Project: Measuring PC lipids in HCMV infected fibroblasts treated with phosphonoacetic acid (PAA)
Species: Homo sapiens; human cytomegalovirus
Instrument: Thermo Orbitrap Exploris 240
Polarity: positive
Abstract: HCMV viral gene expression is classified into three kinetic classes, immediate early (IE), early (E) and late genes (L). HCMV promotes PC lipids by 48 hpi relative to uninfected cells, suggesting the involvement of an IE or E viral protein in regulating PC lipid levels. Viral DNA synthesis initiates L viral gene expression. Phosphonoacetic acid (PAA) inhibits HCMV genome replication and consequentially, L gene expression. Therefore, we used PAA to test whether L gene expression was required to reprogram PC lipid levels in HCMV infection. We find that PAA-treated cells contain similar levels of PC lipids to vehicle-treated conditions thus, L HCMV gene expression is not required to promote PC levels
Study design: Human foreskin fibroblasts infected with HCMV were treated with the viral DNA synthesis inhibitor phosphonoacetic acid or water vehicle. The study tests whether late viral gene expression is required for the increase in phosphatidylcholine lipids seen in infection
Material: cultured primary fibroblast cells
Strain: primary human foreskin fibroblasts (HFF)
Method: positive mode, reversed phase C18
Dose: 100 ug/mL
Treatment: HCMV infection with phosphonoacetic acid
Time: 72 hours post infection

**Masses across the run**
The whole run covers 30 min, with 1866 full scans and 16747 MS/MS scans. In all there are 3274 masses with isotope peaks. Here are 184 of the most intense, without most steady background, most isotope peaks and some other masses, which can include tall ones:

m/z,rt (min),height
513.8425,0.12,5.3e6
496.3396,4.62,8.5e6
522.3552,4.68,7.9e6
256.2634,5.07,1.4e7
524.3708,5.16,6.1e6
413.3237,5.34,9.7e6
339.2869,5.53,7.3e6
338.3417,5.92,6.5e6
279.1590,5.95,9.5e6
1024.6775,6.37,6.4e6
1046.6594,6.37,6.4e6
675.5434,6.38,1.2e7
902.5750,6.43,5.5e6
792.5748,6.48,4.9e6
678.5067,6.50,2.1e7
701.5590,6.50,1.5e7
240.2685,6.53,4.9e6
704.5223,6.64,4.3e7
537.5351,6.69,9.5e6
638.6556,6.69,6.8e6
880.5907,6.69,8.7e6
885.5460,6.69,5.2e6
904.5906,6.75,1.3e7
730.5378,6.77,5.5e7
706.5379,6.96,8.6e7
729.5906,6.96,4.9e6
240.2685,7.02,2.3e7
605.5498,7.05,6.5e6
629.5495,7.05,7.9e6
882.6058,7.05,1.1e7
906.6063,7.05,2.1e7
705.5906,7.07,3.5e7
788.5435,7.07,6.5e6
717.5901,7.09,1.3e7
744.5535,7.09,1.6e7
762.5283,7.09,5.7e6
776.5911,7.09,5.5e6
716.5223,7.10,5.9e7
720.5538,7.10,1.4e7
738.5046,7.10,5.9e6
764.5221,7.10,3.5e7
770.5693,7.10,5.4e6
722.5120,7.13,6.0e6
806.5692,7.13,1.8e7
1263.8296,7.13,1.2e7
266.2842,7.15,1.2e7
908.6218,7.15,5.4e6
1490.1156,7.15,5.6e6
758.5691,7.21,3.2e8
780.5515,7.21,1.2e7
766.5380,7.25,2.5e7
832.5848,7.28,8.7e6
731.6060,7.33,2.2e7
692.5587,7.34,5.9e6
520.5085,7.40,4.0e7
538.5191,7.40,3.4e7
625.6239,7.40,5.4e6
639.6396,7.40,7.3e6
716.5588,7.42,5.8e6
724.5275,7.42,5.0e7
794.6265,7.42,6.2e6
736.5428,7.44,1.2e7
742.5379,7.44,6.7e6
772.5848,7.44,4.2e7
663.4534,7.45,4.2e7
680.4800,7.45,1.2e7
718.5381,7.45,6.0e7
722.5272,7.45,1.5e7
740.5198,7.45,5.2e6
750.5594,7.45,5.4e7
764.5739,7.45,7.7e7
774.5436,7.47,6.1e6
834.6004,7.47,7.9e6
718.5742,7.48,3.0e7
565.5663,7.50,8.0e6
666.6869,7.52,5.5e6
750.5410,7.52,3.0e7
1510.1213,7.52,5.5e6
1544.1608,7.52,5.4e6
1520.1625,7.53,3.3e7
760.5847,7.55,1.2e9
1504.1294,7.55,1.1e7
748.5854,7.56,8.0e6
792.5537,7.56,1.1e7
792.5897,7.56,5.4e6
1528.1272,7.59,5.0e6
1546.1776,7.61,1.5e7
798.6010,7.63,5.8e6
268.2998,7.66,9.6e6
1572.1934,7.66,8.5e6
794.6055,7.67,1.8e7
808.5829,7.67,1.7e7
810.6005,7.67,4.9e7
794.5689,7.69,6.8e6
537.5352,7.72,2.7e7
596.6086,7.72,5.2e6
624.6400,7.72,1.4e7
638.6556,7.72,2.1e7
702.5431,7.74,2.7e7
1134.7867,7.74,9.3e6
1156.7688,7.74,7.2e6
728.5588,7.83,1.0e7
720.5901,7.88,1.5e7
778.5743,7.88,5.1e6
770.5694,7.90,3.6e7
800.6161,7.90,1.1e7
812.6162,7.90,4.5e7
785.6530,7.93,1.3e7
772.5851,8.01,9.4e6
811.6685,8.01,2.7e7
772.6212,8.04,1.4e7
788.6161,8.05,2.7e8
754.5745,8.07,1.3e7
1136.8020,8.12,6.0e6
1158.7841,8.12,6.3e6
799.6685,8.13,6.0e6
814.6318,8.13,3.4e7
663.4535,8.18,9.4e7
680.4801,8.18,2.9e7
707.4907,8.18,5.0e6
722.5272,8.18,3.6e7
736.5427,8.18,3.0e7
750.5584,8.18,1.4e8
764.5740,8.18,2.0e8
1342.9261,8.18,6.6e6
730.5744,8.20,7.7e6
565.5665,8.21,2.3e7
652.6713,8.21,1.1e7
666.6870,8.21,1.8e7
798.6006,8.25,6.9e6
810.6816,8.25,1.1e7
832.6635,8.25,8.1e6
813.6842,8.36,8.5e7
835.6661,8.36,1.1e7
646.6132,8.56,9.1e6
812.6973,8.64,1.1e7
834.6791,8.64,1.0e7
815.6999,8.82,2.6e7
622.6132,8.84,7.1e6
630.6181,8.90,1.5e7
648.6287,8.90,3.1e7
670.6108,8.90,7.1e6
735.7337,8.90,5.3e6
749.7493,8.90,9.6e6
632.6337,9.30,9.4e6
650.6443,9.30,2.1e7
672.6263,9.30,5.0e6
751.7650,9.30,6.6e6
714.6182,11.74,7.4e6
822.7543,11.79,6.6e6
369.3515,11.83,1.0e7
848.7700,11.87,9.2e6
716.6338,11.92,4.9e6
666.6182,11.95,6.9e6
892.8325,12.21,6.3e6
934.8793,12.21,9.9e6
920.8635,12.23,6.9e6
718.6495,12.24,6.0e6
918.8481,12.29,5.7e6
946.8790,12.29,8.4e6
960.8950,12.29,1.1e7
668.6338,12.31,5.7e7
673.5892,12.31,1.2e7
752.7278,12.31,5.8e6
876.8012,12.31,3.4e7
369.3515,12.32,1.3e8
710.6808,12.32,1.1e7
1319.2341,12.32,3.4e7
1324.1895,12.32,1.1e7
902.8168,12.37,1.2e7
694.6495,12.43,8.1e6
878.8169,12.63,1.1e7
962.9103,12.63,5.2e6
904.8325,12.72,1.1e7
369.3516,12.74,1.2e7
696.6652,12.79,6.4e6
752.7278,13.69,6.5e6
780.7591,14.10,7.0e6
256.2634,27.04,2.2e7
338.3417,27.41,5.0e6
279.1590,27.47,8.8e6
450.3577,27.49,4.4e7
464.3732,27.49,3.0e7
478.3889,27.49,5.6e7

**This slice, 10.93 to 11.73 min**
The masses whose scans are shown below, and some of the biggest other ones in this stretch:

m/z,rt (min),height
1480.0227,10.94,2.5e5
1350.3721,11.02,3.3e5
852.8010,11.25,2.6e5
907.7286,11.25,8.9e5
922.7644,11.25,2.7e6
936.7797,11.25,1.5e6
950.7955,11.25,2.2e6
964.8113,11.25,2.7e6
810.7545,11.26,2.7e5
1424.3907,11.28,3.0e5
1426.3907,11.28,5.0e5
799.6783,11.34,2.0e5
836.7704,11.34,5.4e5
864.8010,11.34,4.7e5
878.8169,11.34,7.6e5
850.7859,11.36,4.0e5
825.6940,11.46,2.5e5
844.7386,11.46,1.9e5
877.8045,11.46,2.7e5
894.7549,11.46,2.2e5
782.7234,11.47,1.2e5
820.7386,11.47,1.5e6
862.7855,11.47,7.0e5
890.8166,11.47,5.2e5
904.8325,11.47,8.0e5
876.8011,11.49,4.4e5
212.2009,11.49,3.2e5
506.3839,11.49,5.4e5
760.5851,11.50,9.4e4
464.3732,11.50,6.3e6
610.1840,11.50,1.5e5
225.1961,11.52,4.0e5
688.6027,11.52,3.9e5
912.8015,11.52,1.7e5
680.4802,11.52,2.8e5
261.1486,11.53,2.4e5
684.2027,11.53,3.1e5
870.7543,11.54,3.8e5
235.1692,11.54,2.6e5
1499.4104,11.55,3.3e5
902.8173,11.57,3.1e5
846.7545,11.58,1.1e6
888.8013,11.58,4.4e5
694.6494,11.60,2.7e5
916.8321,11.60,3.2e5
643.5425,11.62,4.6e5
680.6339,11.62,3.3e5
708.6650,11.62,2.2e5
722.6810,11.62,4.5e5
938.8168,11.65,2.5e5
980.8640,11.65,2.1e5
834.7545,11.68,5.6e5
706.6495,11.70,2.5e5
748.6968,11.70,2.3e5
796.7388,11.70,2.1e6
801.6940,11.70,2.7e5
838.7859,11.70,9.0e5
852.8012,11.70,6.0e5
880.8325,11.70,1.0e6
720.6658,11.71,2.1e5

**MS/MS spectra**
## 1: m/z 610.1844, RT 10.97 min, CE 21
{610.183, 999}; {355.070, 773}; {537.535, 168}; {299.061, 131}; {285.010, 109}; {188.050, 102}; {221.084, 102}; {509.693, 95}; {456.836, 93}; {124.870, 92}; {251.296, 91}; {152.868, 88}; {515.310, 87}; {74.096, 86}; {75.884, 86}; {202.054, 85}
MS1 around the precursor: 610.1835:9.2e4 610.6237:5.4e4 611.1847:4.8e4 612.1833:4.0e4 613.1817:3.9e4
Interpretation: Reads as siloxane background ion. This scan alone may not settle the call.

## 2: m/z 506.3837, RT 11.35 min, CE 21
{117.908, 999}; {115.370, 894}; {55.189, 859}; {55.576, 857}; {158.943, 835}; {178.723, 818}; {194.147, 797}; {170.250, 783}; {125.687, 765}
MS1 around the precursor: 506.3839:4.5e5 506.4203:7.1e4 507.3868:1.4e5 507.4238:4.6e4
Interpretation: Tentative composition C30H52NO5+. This scan alone may not settle the call. Much of the strong signal is not assigned to this ion.

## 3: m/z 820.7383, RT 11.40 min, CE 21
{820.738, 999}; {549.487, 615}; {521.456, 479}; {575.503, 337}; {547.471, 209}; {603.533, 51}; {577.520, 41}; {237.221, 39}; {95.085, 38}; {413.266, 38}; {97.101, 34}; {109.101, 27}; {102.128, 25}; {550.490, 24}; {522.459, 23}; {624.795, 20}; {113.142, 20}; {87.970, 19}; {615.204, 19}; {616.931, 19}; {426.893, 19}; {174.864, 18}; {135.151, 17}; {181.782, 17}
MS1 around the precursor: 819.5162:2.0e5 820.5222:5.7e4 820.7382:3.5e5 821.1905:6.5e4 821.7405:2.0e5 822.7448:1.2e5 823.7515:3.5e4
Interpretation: Lipid: TG 48:2 (C51H94O6, [M+NH4]+). Only the total of carbons and double bonds is known.
Fragment ions:
- 95.085 C7H11+
- 97.101 C7H13+
- 102.128 C6H16N+
- 109.101 C8H13+
- 237.221 C16H29O+
- 521.456 C33H61O4+
- 547.471 C35H63O4+
- 549.487 C35H65O4+
- 575.503 C37H67O4+
- 577.520 C37H69O4+
- 820.738 C51H98NO6+ (precursor)

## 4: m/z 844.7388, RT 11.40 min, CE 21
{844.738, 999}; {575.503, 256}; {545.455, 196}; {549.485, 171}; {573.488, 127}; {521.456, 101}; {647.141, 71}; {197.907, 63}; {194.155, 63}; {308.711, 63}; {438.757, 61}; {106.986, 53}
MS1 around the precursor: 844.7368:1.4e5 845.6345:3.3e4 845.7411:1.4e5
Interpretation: Level 3: TG 50:4 | C53H94O6 | [M+NH4]+.
Fragment ions:
- 521.456 C33H61O4+
- 545.455 C35H61O4+
- 573.488 C37H65O4+
- 575.503 C37H67O4+
- 844.738 C53H98NO6+ (precursor)

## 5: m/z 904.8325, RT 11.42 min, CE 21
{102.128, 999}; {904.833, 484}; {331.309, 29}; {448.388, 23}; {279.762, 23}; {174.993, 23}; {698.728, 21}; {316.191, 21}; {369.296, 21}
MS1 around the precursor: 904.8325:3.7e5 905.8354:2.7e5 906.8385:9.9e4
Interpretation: Tentative composition C57H110NO6+.

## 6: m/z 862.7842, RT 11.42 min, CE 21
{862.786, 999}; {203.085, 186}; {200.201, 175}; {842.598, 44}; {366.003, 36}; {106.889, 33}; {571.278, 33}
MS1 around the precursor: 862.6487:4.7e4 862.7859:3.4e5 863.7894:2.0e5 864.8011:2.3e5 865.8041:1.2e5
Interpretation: Tentative composition C54H104NO6+. This scan alone may not settle the call.
Fragment ions:
- 200.201 C12H26NO+
- 203.085 C16H11+
- 862.786 C54H104NO6+ (precursor)

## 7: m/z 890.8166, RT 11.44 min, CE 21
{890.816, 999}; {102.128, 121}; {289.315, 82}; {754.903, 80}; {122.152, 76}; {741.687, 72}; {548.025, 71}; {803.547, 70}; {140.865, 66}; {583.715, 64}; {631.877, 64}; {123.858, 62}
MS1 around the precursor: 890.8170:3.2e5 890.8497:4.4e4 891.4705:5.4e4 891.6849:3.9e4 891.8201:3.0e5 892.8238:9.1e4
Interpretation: Tentative composition C56H108NO6+. This scan alone may not settle the call.

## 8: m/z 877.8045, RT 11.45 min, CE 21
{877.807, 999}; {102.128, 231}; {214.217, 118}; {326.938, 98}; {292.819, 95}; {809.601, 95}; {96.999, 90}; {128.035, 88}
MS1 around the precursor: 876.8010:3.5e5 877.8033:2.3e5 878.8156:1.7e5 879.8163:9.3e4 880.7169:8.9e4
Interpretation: Tentative composition C55H106NO6+. What was isolated is the M+1 isotope of that ion.

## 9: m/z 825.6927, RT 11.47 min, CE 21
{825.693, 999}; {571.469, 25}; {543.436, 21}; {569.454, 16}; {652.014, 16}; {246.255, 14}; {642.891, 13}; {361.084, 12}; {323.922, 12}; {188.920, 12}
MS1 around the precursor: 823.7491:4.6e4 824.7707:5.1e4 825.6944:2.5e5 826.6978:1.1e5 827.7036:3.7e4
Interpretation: Comes out with scan 3, and the two masses fit one molecule, C51H94O6, as [M+NH4]+ there and [M+Na]+ here. That would make the ion C51H94NaO6+.

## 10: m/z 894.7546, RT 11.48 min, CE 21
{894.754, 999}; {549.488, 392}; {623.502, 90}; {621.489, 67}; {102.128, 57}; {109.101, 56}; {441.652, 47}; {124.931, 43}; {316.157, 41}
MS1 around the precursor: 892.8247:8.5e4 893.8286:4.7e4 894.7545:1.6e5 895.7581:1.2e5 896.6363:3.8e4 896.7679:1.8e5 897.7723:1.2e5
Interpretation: Composition C57H100NO6+; not identified further. Class: Glycerolipids.
Fragment ions:
- 109.101 C8H13+
- 549.488 C35H65O4+
- 621.489 C41H65O4+
- 623.502 C41H67O4+
- 894.754 C57H100NO6+ (precursor)

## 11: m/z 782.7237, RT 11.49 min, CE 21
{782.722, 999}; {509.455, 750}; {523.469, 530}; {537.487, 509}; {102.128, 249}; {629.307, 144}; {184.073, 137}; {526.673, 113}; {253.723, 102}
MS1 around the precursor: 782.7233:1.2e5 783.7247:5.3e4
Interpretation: Composition C48H96NO6+; not identified further.

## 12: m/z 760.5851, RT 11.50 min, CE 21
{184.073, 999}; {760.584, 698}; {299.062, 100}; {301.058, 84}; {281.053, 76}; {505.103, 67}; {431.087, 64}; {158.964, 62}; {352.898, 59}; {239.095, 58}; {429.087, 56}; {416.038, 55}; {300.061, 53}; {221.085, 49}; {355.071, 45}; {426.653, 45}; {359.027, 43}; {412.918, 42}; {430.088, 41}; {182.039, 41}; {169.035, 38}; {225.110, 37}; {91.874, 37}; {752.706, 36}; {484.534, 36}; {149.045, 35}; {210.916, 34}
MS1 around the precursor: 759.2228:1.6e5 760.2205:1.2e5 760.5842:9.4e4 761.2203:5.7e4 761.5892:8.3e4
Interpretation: Likely formula C42H82NO8P ([M+H]+, ion C42H83NO8P+).
Fragment ions:
- 184.073 C5H15NO4P+
- 760.584 C42H83NO8P+ (precursor)

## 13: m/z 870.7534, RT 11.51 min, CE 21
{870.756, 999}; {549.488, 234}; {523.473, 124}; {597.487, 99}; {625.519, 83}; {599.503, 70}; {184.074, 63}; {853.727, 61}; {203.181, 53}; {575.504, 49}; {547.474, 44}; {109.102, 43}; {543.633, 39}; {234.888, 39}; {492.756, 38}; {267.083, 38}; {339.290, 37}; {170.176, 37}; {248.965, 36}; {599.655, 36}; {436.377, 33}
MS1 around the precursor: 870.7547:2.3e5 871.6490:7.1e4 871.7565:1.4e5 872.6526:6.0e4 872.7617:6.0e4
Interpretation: Lipid: TG 52:5 (C55H96O6, [M+NH4]+).
Fragment ions:
- 109.102 C8H13+
- 339.290 C21H39O3+
- 436.377 C27H50NO3+
- 523.473 C33H63O4+
- 549.488 C35H65O4+
- 575.504 C37H67O4+
- 597.487 C39H65O4+
- 599.503 C39H67O4+
- 625.519 C41H69O4+
- 853.727 C55H97O6+ (loss of NH3)
- 870.756 C55H100NO6+ (precursor)

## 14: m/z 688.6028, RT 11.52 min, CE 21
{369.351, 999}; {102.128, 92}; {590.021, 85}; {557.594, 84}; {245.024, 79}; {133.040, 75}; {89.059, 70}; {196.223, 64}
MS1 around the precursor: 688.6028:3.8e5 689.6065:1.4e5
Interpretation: CE 20:5, C47H74O2, [M+NH4]+; cholesteryl ester by its class-specific fragments.
Fragment ions:
- 102.128 C6H16N+
- 369.351 C27H45+

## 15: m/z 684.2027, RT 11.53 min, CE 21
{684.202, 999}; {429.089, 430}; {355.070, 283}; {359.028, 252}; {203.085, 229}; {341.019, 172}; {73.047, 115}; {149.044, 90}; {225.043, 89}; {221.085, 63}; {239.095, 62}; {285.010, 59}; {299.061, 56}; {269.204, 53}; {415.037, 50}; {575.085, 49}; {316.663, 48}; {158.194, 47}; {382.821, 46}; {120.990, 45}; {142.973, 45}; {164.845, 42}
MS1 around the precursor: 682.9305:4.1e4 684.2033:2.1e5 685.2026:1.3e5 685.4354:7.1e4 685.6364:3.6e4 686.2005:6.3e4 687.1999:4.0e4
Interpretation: Reads as siloxane background ion.

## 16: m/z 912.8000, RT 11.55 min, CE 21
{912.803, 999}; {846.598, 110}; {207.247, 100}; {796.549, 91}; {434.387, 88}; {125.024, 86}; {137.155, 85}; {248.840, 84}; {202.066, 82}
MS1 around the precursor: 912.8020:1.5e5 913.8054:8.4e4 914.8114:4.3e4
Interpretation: Tentative composition C56H107NNaO6+. This ion alone may not settle the call.

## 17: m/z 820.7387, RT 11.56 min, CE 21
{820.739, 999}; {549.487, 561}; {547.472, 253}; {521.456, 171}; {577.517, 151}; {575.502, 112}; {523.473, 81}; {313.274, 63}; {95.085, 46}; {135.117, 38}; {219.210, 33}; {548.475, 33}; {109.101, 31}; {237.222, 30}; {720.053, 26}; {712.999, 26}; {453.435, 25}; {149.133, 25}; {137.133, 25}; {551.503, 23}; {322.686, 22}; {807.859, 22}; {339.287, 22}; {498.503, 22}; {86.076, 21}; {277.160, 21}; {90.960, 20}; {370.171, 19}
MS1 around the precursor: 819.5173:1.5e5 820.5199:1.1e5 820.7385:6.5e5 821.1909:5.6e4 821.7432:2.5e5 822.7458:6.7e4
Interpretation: Lipid: TG 48:2 (C51H94O6, [M+NH4]+).
Fragment ions:
- 95.085 C7H11+
- 109.101 C8H13+
- 135.117 C10H15+
- 137.133 C10H17+
- 149.133 C11H17+
- 219.210 C16H27+
- 237.222 C16H29O+
- 313.274 C19H37O3+
- 521.456 C33H61O4+
- 523.473 C33H63O4+
- 547.472 C35H63O4+
- 549.487 C35H65O4+
- 551.503 C35H67O4+
- 575.502 C37H67O4+
- 577.517 C37H69O4+
- 820.739 C51H98NO6+ (precursor)

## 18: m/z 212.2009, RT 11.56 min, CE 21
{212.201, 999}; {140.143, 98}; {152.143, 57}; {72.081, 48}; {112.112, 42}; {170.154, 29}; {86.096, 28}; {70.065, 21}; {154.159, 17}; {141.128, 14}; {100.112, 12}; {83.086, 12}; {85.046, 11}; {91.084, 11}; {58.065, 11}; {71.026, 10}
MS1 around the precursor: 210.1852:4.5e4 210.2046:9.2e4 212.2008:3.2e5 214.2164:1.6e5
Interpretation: Composition C13H26NO+; not identified further.
Fragment ions:
- 58.065 C3H8N+
- 70.065 C4H8N+
- 72.081 C4H10N+
- 83.086 C6H11+
- 86.096 C5H12N+
- 100.112 C6H14N+
- 112.112 C7H14N+
- 140.143 C9H18N+ (loss of C4H8O)
- 141.128 C9H17O+ (loss of C4H9N)
- 152.143 C10H18N+ (loss of C3H8O)
- 154.159 C10H20N+ (loss of C3H6O)
- 170.154 C10H20NO+ (loss of C3H6)
- 212.201 C13H26NO+ (precursor)

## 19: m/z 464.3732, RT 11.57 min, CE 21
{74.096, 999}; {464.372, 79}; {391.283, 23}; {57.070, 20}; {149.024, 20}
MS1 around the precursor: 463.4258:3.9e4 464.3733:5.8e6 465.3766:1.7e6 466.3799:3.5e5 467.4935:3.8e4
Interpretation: Tentative composition C28H50NO4+.
Fragment ions:
- 74.096 C4H12N+
- 464.372 C28H50NO4+ (precursor)

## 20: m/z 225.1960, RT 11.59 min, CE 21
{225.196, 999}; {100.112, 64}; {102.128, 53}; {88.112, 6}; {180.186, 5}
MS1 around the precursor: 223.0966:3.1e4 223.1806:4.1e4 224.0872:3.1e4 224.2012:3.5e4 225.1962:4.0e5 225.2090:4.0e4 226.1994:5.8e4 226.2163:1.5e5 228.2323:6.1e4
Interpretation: Dicyclohexylurea, O=C(NC1CCCCC1)NC1CCCCC1; C13H24N2O, [M+H]+. No standard was run.
Chance of each structure for C13H24N2O [M+H]+:
- Dicyclohexylurea, O=C(NC1CCCCC1)NC1CCCCC1: 0.92
- something else: 0.08
Fragment ions:
- 88.112 C5H14N+
- 100.112 C6H14N+ (piece *NC1CCCCC1)
- 102.128 C6H16N+
- 225.196 C13H25N2O+ (precursor)

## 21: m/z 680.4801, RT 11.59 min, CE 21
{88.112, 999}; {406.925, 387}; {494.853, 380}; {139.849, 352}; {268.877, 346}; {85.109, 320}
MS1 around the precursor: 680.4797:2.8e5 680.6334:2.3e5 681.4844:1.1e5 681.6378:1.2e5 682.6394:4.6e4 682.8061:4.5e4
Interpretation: Composition C42H67NO4P+; not identified further. This ion alone may not settle the call.

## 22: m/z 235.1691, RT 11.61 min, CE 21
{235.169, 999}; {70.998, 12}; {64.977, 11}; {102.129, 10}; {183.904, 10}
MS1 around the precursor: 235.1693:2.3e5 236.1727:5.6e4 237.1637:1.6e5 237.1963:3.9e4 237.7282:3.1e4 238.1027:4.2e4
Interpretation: Tentative composition C15H23O2+.

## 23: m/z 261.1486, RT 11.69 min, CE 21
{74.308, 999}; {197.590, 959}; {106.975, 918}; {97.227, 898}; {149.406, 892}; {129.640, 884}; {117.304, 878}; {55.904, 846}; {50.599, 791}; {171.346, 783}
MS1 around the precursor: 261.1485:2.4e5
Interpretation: Tentative composition C16H21O3+. This scan alone may not settle the call.

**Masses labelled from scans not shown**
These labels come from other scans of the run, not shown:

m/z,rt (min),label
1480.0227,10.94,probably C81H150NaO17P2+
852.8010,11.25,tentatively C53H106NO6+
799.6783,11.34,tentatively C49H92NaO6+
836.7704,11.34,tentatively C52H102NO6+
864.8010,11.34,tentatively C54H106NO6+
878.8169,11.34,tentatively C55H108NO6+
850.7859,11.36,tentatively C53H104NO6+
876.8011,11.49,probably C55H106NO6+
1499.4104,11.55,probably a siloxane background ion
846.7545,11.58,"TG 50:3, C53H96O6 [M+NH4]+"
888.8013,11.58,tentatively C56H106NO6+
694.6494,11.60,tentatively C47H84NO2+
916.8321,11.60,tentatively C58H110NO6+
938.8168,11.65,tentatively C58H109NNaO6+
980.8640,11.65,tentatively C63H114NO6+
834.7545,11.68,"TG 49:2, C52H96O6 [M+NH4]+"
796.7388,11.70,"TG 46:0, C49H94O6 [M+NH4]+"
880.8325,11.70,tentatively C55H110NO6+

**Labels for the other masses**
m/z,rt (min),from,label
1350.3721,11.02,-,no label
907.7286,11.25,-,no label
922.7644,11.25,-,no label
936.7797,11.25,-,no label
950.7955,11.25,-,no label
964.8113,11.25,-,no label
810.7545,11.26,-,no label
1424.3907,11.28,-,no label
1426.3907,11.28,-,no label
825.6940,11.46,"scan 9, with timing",probably [M+Na]+ of the molecule that gives 820.7386 (TG 48:2)
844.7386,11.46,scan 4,"TG 50:4, C53H94O6 [M+NH4]+"
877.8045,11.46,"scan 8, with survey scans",probably an isotope peak of 876.8011
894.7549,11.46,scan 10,C57H100NO6+
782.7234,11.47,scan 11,probably C48H96NO6+
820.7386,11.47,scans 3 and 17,"TG 48:2, C51H94O6 [M+NH4]+"
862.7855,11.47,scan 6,tentatively C54H104NO6+
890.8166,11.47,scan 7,tentatively C56H108NO6+
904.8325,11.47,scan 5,tentatively C57H110NO6+
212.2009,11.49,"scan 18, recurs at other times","C13H26NO+ (perhaps background, or a peak's tail)"
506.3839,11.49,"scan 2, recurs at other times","tentatively C30H52NO5+ (the spectrum may be mixed) (perhaps background, or a peak's tail)"
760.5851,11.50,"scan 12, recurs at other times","probably C42H82NO8P [M+H]+ (perhaps background, or a peak's tail)"
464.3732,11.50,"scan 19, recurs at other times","tentatively C28H50NO4+ (perhaps background, or a peak's tail)"
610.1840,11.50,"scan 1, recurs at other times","probably a siloxane background ion (perhaps background, or a peak's tail)"
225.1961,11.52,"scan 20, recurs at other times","Dicyclohexylurea, C13H24N2O [M+H]+, usually a lab contaminant (perhaps background, or a peak's tail)"
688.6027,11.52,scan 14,"CE 20:5, C47H74O2 [M+NH4]+"
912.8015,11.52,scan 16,tentatively C56H107NNaO6+
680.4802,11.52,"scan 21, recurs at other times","probably C42H67NO4P+ (perhaps background, or a peak's tail)"
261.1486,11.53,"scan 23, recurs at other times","tentatively C16H21O3+ (perhaps background, or a peak's tail)"
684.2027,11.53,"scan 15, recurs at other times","probably a siloxane background ion (perhaps background, or a peak's tail)"
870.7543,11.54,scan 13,"TG 52:5, C55H96O6 [M+NH4]+"
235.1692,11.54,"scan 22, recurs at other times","tentatively C15H23O2+ (perhaps background, or a peak's tail)"
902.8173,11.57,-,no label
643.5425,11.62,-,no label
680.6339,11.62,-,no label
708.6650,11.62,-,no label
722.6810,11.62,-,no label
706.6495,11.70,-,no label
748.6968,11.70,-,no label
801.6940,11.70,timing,probably [M+Na]+ of the molecule that gives 796.7388 (TG 46:0)
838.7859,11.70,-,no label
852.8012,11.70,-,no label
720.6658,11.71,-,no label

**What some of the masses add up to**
- At 11.47 min, 2 masses probably come from one molecule, TG 48:2 (C51H94O6): 820.7386 [M+NH4]+ and 825.6940 [M+Na]+.
- At 11.70 min, 2 masses probably come from one molecule, TG 46:0 (C49H94O6): 796.7388 [M+NH4]+ and 801.6940 [M+Na]+.